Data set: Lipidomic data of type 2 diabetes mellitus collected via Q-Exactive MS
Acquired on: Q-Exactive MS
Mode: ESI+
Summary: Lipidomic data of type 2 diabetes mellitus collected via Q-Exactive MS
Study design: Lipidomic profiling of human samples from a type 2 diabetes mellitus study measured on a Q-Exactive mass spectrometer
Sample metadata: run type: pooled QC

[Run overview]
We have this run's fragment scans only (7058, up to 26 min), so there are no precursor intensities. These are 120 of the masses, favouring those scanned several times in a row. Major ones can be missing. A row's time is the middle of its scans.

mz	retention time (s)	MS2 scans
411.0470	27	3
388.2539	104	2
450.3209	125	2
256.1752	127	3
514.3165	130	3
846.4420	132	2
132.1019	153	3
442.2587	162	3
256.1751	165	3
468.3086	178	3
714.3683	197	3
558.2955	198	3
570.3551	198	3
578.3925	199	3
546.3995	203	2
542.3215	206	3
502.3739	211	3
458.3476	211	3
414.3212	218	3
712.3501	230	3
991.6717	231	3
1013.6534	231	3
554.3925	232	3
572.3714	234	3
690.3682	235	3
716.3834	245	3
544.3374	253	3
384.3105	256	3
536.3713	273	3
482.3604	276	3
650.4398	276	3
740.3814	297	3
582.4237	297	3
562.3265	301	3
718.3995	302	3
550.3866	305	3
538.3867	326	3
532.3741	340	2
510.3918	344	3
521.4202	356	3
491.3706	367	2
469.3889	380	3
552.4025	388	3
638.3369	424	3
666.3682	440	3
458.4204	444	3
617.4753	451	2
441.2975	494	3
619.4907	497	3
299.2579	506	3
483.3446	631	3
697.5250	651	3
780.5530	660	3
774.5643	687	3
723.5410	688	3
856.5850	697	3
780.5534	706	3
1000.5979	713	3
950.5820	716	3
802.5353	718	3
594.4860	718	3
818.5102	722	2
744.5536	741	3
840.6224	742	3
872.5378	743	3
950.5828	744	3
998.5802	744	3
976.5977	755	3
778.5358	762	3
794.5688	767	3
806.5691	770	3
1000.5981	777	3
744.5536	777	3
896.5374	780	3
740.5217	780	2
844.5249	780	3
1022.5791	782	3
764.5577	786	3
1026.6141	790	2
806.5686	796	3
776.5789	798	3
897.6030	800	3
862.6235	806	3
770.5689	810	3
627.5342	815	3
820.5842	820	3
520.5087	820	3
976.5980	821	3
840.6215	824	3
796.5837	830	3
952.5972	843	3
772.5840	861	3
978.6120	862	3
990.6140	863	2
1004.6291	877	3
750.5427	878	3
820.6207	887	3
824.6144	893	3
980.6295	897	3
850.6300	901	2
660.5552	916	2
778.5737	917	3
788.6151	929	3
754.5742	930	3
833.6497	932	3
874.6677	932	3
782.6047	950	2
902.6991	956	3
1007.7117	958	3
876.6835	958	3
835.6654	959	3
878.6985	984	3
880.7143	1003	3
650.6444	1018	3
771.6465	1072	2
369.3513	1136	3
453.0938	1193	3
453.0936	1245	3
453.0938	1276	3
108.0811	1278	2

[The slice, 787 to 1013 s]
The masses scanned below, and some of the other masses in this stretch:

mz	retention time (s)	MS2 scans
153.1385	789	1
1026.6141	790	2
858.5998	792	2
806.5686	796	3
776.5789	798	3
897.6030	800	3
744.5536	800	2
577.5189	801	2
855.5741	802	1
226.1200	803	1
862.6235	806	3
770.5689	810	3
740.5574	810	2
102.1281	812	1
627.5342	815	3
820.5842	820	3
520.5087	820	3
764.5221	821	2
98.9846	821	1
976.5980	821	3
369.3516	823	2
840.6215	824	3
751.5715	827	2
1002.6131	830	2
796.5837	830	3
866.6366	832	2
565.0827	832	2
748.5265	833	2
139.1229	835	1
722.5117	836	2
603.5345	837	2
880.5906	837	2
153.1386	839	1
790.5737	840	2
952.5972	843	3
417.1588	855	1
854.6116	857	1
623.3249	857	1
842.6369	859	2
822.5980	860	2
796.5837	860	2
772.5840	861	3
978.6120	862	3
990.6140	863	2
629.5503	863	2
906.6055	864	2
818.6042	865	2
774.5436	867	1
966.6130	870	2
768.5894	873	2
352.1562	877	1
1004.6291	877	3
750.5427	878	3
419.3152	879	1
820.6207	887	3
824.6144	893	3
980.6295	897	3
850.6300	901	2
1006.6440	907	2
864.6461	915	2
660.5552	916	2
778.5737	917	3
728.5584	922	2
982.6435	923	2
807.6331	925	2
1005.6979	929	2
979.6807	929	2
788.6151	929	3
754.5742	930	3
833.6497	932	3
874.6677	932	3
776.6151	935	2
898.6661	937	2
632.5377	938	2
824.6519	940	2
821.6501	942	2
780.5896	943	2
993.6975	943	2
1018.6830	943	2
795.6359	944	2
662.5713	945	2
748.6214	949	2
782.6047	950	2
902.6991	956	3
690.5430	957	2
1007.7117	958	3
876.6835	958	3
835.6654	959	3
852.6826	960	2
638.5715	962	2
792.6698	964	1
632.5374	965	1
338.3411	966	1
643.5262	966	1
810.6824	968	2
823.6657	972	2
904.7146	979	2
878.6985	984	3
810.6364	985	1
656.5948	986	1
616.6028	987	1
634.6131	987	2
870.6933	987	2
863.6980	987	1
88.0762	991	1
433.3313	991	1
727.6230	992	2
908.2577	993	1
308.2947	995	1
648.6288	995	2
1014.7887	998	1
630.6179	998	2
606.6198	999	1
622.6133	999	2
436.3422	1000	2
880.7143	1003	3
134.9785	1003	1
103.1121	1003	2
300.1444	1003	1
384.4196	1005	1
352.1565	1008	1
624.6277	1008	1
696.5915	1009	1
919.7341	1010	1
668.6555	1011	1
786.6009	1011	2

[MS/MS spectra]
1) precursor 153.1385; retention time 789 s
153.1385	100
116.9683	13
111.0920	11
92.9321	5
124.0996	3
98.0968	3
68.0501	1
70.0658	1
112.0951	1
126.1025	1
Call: Ion formula C9H17N2+; adduct and structure open.

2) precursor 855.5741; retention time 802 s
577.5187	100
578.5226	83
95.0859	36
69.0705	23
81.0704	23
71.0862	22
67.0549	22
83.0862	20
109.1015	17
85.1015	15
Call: Best ion formula, uncertain: C50H81NO8P+. The selected precursor is its M+1 isotope peak.

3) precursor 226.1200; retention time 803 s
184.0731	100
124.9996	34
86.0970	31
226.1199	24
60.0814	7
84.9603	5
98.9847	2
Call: Best ion formula, uncertain: C8H21NO4P+. This spectrum alone may not be enough to confirm it.
Peak assignments: 60.0814 = C3H10N+; 86.0970 = C5H12N+; 124.9996 = C2H6O4P+; 184.0731 = C5H15NO4P+ (loss of C3H6); 226.1199 = precursor

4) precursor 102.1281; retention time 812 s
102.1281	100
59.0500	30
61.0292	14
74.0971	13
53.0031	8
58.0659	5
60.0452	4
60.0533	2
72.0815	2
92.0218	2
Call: Best ion formula, uncertain: C6H16N+. May be an in-source fragment.

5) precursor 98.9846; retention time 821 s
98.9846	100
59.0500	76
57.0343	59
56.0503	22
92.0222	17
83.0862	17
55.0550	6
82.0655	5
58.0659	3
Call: No confident formula. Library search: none.

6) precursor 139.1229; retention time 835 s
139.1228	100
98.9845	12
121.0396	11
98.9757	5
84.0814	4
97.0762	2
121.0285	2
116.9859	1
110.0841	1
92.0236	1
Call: Best ion formula, uncertain: C8H15N2+. This spectrum alone may not be enough to confirm it.

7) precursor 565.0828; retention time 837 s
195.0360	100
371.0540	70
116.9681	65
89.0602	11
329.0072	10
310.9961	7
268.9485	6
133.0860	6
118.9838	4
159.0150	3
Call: By mass alone: 133.0860 C6H13O3+, 89.0602 C4H9O2+. No confident formula. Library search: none.

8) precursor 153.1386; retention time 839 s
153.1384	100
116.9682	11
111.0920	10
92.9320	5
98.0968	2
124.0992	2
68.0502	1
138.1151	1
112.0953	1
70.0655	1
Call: Ion formula C9H17N2+; adduct and structure open.
Peak assignments: 68.0502 = C4H6N+ (loss of C5H11N); 70.0655 = C4H8N+ (loss of C5H9N); 98.0968 = C6H12N+ (loss of C3H5N); 111.0920 = C6H11N2+ (loss of C3H6); 153.1384 = precursor

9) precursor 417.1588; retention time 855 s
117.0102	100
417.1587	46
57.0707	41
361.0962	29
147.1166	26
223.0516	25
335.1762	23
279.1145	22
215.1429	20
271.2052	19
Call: [M+H]+ of C19H30O6P2; best candidate, uncertain: CC(C)(C)c1ccc(OP2OCC3(COP(O)OC3)CO2)c(C(C)(C)C)c1.
Structure candidates for C19H30O6P2 [M+H]+, most likely first: CC(C)(C)c1ccc(OP2OCC3(COP(O)OC3)CO2)c(C(C)(C)C)c1 (0.63); not listed (0.37)
Peak assignments: 57.0707 = C4H9+; 147.1166 = C11H15+; 215.1429 = C15H19O+; 223.0516 = C11H12O3P+; 279.1145 = C15H20O3P+; 417.1587 = precursor

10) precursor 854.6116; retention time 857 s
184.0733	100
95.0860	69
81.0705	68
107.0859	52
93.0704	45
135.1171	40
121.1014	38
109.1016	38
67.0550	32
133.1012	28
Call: By mass alone: 135.1171 C10H15+, 133.1012 C10H13+, 121.1014 C9H13+, 109.1016 C8H13+, 107.0859 C8H11+, 95.0860 C7H11+, 93.0704 C7H9+, 81.0705 C6H9+. No confident formula. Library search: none.

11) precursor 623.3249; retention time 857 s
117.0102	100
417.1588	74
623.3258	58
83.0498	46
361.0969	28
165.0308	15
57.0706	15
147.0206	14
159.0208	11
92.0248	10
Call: By mass alone: 92.0248 C4H2N3+, 83.0498 C5H7O+. No confident formula. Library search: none.

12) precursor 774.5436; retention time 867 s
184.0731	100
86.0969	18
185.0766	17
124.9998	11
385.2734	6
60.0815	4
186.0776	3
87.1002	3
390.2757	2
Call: Ion formula C45H77NO7P+; adduct and structure open. This scan alone may not settle the call.
Peak assignments: 60.0815 = C3H10N+; 86.0969 = C5H12N+; 124.9998 = C2H6O4P+; 184.0731 = C5H15NO4P+; 385.2734 = C18H42O6P+

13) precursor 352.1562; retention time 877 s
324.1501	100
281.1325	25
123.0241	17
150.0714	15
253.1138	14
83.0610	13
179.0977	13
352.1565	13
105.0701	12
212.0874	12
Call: By mass alone: 105.0701 C8H9+, 83.0610 C4H7N2+. No confident formula. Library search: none.

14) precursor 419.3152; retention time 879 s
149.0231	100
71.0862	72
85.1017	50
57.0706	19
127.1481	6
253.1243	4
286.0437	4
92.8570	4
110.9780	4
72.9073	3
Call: Likely formula C26H42O4 ([M+H]+, ion C26H43O4+). Class: Benzene and substituted derivatives.
Peak assignments: 57.0706 = C4H9+; 71.0862 = C5H11+; 85.1017 = C6H13+; 127.1481 = C9H19+; 149.0231 = C8H5O3+

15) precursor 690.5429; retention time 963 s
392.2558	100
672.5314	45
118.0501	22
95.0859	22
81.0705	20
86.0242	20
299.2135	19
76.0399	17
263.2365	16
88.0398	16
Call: By mass alone: 118.0501 C4H8NO3+, 95.0859 C7H11+, 88.0398 C3H6NO2+, 86.0242 C3H4NO2+, 81.0705 C6H9+, 76.0399 C2H6NO2+. No confident formula. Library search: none.

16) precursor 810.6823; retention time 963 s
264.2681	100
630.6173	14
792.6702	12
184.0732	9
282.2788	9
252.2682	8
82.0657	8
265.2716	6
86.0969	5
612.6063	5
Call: hexosylceramide; HexCer 18:1;O2/24:1; C48H91NO8; [M+H]+.
Peak assignments: 82.0657 = C5H8N+

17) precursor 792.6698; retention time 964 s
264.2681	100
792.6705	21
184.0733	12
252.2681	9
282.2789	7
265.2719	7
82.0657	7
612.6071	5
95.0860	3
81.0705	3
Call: Comes out with scan 16, and the two masses fit one molecule, C48H91NO8, as [M+H]+ there and [M+H-H2O]+ here. The ion is then C48H90NO7+.

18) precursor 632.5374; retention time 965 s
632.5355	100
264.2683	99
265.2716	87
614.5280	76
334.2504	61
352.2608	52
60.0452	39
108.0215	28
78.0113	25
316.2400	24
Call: Losses from the precursor: H2O to 614.5280. No confident formula. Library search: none.

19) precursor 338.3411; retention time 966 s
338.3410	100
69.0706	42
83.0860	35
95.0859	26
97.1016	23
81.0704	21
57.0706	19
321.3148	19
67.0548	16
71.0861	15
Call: Likely formula C22H43NO ([M+H]+, ion C22H44NO+).
Peak assignments: 57.0706 = C4H9+; 67.0548 = C5H7+; 69.0706 = C5H9+; 71.0861 = C5H11+; 81.0704 = C6H9+; 83.0860 = C6H11+; 95.0859 = C7H11+; 97.1016 = C7H13+; 338.3410 = precursor

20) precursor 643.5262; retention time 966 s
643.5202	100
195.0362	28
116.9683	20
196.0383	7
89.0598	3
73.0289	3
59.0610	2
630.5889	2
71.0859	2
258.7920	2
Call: By mass alone: 89.0598 C4H9O2+, 73.0289 C3H5O2+, 71.0859 C5H11+, 59.0610 C2H7N2+. No confident formula. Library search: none.

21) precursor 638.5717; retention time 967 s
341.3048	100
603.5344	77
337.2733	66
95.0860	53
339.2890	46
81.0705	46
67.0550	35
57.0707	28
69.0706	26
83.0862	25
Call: [M+NH4]+ of DG 36:2, C39H72O5 (rule-based lipid annotation). Only the total of carbons and double bonds is known.
Peak assignments: 57.0707 = C4H9+; 67.0550 = C5H7+; 69.0706 = C5H9+; 81.0705 = C6H9+; 83.0862 = C6H11+; 95.0860 = C7H11+

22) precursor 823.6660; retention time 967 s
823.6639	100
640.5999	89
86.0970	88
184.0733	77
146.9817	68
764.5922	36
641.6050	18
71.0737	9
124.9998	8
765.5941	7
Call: Ion formula C46H93N2NaO6P+; adduct and structure open.
Peak assignments: 86.0970 = C5H12N+; 146.9817 = C2H5NaO4P+; 823.6639 = precursor

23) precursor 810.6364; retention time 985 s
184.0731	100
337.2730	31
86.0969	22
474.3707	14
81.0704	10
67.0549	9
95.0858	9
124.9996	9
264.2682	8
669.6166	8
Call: Best ion formula, uncertain: C47H89NO7P+.
Peak assignments: 67.0549 = C5H7+; 81.0704 = C6H9+; 86.0969 = C5H12N+; 95.0858 = C7H11+; 124.9996 = C2H6O4P+; 184.0731 = C5H15NO4P+; 474.3707 = C26H53NO4P+

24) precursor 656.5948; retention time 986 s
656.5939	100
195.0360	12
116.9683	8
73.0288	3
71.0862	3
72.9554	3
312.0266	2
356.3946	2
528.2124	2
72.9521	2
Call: Ion formula C41H79NNaO3+; adduct and structure open. Another ion of the same compound would help confirm this.

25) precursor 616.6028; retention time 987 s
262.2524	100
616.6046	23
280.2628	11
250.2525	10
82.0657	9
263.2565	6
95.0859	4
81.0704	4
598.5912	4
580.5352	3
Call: Ion formula C41H78NO2+; adduct and structure open.

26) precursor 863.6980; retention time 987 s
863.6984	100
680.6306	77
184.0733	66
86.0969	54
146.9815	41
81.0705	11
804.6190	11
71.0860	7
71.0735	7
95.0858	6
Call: Ion formula C49H97N2NaO6P+; adduct and structure open. Class: Sphingolipids.
Peak assignments: 71.0860 = C5H11+; 81.0705 = C6H9+; 86.0969 = C5H12N+; 95.0858 = C7H11+; 146.9815 = C2H5NaO4P+; 863.6984 = precursor

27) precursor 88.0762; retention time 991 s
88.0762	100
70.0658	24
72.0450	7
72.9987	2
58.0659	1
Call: Ion formula C4H10NO+; adduct and structure open.
Structure candidates, most likely first: Diethanolamine, OCCNCCO as [M+H-H2O]+ (0.28); 1,2-dimethylaziridin-2-ol, CN1CC1(C)O as [M+H]+ (0.05); 2-(1-Aziridinyl)ethanol, OCCN1CC1 as [M+H]+ (0.04); not listed (0.63)
Peak assignments: 70.0658 = C4H8N+ (loss of H2O); 72.0450 = C3H6NO+ (loss of CH4); 88.0762 = precursor

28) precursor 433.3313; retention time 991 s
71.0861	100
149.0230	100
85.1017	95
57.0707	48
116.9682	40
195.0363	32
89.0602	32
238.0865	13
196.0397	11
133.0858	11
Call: Likely formula C27H44O4 ([M+H]+, ion C27H45O4+).
Peak assignments: 57.0707 = C4H9+; 71.0861 = C5H11+; 85.1017 = C6H13+; 149.0230 = C8H5O3+

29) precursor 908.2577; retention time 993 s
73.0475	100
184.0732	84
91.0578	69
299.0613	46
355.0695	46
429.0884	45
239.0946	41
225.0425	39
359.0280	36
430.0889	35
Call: Reads as siloxane background ion.

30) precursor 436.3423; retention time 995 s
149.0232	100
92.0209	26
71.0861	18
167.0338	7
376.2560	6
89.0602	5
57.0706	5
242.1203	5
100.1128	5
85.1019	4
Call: Likely formula C26H42O4 ([M+NH4]+, ion C26H46NO4+). Class: Benzene and substituted derivatives.
Structure candidates for C26H42O4 [M+NH4]+, most likely first: Dinonyl phthalate, CCCCCCCCCOC(=O)c1ccccc1C(=O)OCCCCCCCCC (0.11); Octyl decyl phthalate, CCCCCCCCCCOC(=O)c1ccccc1C(=O)OCCCCCCCC (0.05); 1-O-heptyl 2-O-undecyl benzene-1,2-dicarboxylate, CCCCCCCCCCCOC(=O)c1ccccc1C(=O)OCCCCCCC (0.04); bis(2-ethylheptyl) benzene-1,2-dicarboxylate, CCCCCC(CC)COC(=O)c1ccccc1C(=O)OCC(CC)CCCCC (0.03); not listed (0.77)
Peak assignments: 57.0706 = C4H9+; 71.0861 = C5H11+; 85.1019 = C6H13+; 149.0232 = C8H5O3+; 167.0338 = C8H7O4+

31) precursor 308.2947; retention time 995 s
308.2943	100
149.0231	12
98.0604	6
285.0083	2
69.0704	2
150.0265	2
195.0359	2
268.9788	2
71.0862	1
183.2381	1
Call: Best ion formula, uncertain: C20H38NO+.

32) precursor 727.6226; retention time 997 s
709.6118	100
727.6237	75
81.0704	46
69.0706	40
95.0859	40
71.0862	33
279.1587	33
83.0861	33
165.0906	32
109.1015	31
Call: By mass alone: 109.1015 C8H13+, 95.0859 C7H11+, 83.0861 C6H11+, 81.0704 C6H9+, 71.0862 C5H11+, 69.0706 C5H9+. No confident formula. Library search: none.

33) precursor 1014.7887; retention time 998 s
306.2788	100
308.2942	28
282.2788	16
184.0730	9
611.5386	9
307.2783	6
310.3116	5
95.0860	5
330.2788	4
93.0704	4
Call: Best ion formula, uncertain: C61H109NO8P+.

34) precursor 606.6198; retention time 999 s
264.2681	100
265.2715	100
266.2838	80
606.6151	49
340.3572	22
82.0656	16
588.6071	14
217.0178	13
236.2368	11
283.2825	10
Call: Likely formula C40H79NO2 ([M+H]+, ion C40H80NO2+).

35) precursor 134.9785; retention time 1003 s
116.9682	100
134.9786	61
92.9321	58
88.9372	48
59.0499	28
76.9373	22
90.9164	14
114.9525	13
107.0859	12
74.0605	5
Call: Reads as inorganic or metal-containing ion.

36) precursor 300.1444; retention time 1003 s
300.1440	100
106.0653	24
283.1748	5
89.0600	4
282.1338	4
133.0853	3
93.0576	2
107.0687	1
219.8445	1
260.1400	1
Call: Losses from the precursor: H2O to 282.1338. Tentative formulas, best first: C14H22NO6+ 0.90. The first would be C14H21NO6 as [M+H]+. Assuming C14H22NO6+: fragment formulas: 282.1338 C14H20NO5+, 133.0853 C6H13O3+, 106.0653 C7H8N+, 89.0600 C4H9O2+. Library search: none.

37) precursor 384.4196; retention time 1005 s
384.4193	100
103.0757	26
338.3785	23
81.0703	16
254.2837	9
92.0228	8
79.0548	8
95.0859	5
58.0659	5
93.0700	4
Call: Ion formula C25H54NO+; adduct and structure open. This scan alone may not settle the call.

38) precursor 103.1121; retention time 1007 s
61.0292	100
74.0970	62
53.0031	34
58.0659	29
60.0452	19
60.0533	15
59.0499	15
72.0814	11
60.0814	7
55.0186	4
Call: By mass alone: 74.0970 C4H12N+, 72.0814 C4H10N+, 60.0814 C3H10N+. No confident formula. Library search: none.

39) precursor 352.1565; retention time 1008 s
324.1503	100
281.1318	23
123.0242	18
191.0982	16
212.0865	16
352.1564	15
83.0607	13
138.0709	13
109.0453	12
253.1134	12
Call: By mass alone: 83.0607 C4H7N2+. No confident formula. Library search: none.

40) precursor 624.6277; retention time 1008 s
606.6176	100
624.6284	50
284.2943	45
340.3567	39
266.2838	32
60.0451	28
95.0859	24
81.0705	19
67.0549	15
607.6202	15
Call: [M+H]+ of Cer 40:0;O2, C40H81NO3.

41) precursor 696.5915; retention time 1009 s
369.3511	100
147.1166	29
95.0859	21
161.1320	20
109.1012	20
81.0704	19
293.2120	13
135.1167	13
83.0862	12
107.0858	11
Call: Likely formula C45H74O4 ([M+NH4]+, ion C45H78NO4+).
Peak assignments: 81.0704 = C6H9+; 83.0862 = C6H11+; 95.0859 = C7H11+; 107.0858 = C8H11+; 109.1012 = C8H13+; 135.1167 = C10H15+; 147.1166 = C11H15+; 161.1320 = C12H17+; 293.2120 = C18H29O3+

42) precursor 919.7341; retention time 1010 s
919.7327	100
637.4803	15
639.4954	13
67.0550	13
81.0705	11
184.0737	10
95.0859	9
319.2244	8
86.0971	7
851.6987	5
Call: By mass alone: 95.0859 C7H11+, 86.0971 C5H12N+, 81.0705 C6H9+. No confident formula. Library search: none.

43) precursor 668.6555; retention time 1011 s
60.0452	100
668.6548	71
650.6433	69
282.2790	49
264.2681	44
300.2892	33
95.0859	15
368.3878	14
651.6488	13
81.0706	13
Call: Probably Cer 42:0;O3, C42H85NO4, as [M+H]+.
Peak assignments: 60.0452 = C2H6NO+; 81.0706 = C6H9+; 95.0859 = C7H11+; 282.2790 = C18H36NO+; 668.6548 = precursor

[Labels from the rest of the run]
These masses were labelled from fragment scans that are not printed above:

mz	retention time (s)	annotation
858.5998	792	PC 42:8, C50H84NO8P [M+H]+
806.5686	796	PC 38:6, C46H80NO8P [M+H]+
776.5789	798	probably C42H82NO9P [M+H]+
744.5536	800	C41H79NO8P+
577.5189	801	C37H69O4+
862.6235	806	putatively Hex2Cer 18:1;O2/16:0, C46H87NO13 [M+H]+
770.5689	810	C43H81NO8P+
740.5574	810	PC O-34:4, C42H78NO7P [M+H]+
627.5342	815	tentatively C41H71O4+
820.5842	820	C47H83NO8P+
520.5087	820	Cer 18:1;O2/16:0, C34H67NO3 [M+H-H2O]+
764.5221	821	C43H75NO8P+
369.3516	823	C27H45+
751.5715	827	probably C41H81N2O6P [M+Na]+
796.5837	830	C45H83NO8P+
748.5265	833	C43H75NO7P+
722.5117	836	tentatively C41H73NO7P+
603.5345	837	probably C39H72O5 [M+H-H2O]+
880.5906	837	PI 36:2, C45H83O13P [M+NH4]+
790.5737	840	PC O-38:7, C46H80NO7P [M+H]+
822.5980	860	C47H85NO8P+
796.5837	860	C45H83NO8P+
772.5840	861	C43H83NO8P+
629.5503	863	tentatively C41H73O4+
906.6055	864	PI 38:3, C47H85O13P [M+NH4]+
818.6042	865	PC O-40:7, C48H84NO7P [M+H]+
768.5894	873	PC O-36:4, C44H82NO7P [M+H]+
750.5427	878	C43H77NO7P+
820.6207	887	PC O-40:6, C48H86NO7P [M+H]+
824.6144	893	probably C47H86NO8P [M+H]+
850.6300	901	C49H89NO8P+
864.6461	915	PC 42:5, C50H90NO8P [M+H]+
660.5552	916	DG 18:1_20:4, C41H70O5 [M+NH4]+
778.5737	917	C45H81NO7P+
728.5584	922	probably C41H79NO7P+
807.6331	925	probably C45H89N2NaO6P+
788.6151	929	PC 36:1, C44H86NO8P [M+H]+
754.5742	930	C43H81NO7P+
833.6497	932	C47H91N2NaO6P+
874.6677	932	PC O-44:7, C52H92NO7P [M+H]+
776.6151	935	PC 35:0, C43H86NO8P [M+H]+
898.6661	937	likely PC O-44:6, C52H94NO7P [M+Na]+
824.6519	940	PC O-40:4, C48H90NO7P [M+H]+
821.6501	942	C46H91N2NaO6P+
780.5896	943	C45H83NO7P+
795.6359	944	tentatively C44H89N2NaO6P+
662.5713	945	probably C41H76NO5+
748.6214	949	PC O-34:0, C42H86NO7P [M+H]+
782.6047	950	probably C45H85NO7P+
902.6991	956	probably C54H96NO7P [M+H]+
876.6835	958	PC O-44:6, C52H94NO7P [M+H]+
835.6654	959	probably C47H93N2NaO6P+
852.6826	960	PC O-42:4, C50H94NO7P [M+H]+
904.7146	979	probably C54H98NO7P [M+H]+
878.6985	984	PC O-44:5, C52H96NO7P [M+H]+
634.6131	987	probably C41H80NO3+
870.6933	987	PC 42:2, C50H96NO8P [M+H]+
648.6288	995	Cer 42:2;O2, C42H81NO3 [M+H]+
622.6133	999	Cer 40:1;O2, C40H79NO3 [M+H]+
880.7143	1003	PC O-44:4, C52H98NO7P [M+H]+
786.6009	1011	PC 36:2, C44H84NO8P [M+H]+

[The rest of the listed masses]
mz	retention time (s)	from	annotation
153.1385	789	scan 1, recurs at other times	probably C9H17N2+ (perhaps background, or a peak's tail)
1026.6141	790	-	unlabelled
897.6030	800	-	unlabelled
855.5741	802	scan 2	perhaps an isotope peak of C50H81NO8P+
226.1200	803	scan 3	tentatively C8H21NO4P+
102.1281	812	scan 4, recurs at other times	tentatively C6H16N+ (perhaps background, or a peak's tail)
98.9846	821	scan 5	unlabelled
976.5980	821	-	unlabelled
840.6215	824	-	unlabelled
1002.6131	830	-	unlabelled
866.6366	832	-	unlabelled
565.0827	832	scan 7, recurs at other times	unlabelled (perhaps background, or a peak's tail)
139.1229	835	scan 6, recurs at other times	tentatively C8H15N2+ (perhaps background, or a peak's tail)
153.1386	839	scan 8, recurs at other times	C9H17N2+ (perhaps background, or a peak's tail)
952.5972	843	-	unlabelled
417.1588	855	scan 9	tentatively CC(C)(C)c1ccc(OP2OCC3(COP(O)OC3)CO2)c(C(C)(C)C)c1, C19H30O6P2 [M+H]+, usually a lab contaminant
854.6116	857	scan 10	unlabelled
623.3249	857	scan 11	unlabelled
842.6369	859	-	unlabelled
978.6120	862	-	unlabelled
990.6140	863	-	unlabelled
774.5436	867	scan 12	probably C45H77NO7P+
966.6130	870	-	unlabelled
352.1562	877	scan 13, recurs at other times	unlabelled (perhaps background, or a peak's tail)
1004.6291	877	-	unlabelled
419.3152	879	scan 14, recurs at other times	probably C26H42O4 [M+H]+ (perhaps background, or a peak's tail)
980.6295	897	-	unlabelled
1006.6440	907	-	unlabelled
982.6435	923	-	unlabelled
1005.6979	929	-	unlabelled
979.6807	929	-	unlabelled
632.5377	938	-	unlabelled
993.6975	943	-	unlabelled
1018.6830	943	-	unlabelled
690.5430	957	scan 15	unlabelled
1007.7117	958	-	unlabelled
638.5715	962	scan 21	DG 36:2, C39H72O5 [M+NH4]+
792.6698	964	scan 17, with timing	probably [M+H-H2O]+ of the molecule that gives 810.6824 (HexCer 18:1;O2/24:1)
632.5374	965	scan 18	unlabelled
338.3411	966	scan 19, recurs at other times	probably C22H43NO [M+H]+ (perhaps background, or a peak's tail)
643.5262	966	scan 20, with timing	probably [M+Na]+ of the molecule that gives 638.5715 (DG 36:2)
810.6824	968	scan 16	HexCer 18:1;O2/24:1, C48H91NO8 [M+H]+
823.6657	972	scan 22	C46H93N2NaO6P+
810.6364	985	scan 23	tentatively C47H89NO7P+
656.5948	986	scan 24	probably C41H79NNaO3+
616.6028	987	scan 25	probably C41H78NO2+
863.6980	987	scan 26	C49H97N2NaO6P+
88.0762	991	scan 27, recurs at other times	C4H10NO+ (perhaps background, or a peak's tail)
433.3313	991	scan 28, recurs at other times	probably C27H44O4 [M+H]+ (perhaps background, or a peak's tail)
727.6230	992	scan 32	unlabelled
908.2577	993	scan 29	probably a siloxane background ion
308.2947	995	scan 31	tentatively C20H38NO+
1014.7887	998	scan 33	tentatively C61H109NO8P+
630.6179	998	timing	probably [M+H-H2O]+ of the molecule that gives 648.6288 (Cer 42:2;O2)
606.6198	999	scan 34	probably C40H79NO2 [M+H]+
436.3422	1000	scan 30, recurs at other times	probably C26H42O4 [M+NH4]+ (perhaps background, or a peak's tail)
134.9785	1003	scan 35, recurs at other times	probably an inorganic or metal-containing ion (perhaps background, or a peak's tail)
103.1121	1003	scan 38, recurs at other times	unlabelled (perhaps background, or a peak's tail)
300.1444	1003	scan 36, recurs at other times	unlabelled (perhaps background, or a peak's tail)
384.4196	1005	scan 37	probably C25H54NO+
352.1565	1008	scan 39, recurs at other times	unlabelled (perhaps background, or a peak's tail)
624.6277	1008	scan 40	likely Cer 40:0;O2, C40H81NO3 [M+H]+
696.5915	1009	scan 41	probably C45H74O4 [M+NH4]+
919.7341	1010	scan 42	unlabelled
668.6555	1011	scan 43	likely Cer 42:0;O3, C42H85NO4 [M+H]+

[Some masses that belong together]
- At 962 s, 2 masses probably come from one molecule, DG 36:2 (C39H72O5): 638.5715 [M+NH4]+ and 643.5262 [M+Na]+.
- At 968 s, 2 masses probably come from one molecule, HexCer 18:1;O2/24:1 (C48H91NO8): 810.6824 [M+H]+ and 792.6698 [M+H-H2O]+.
- At 995 s, 2 masses probably come from one molecule, Cer 42:2;O2 (C42H81NO3): 648.6288 [M+H]+ and 630.6179 [M+H-H2O]+.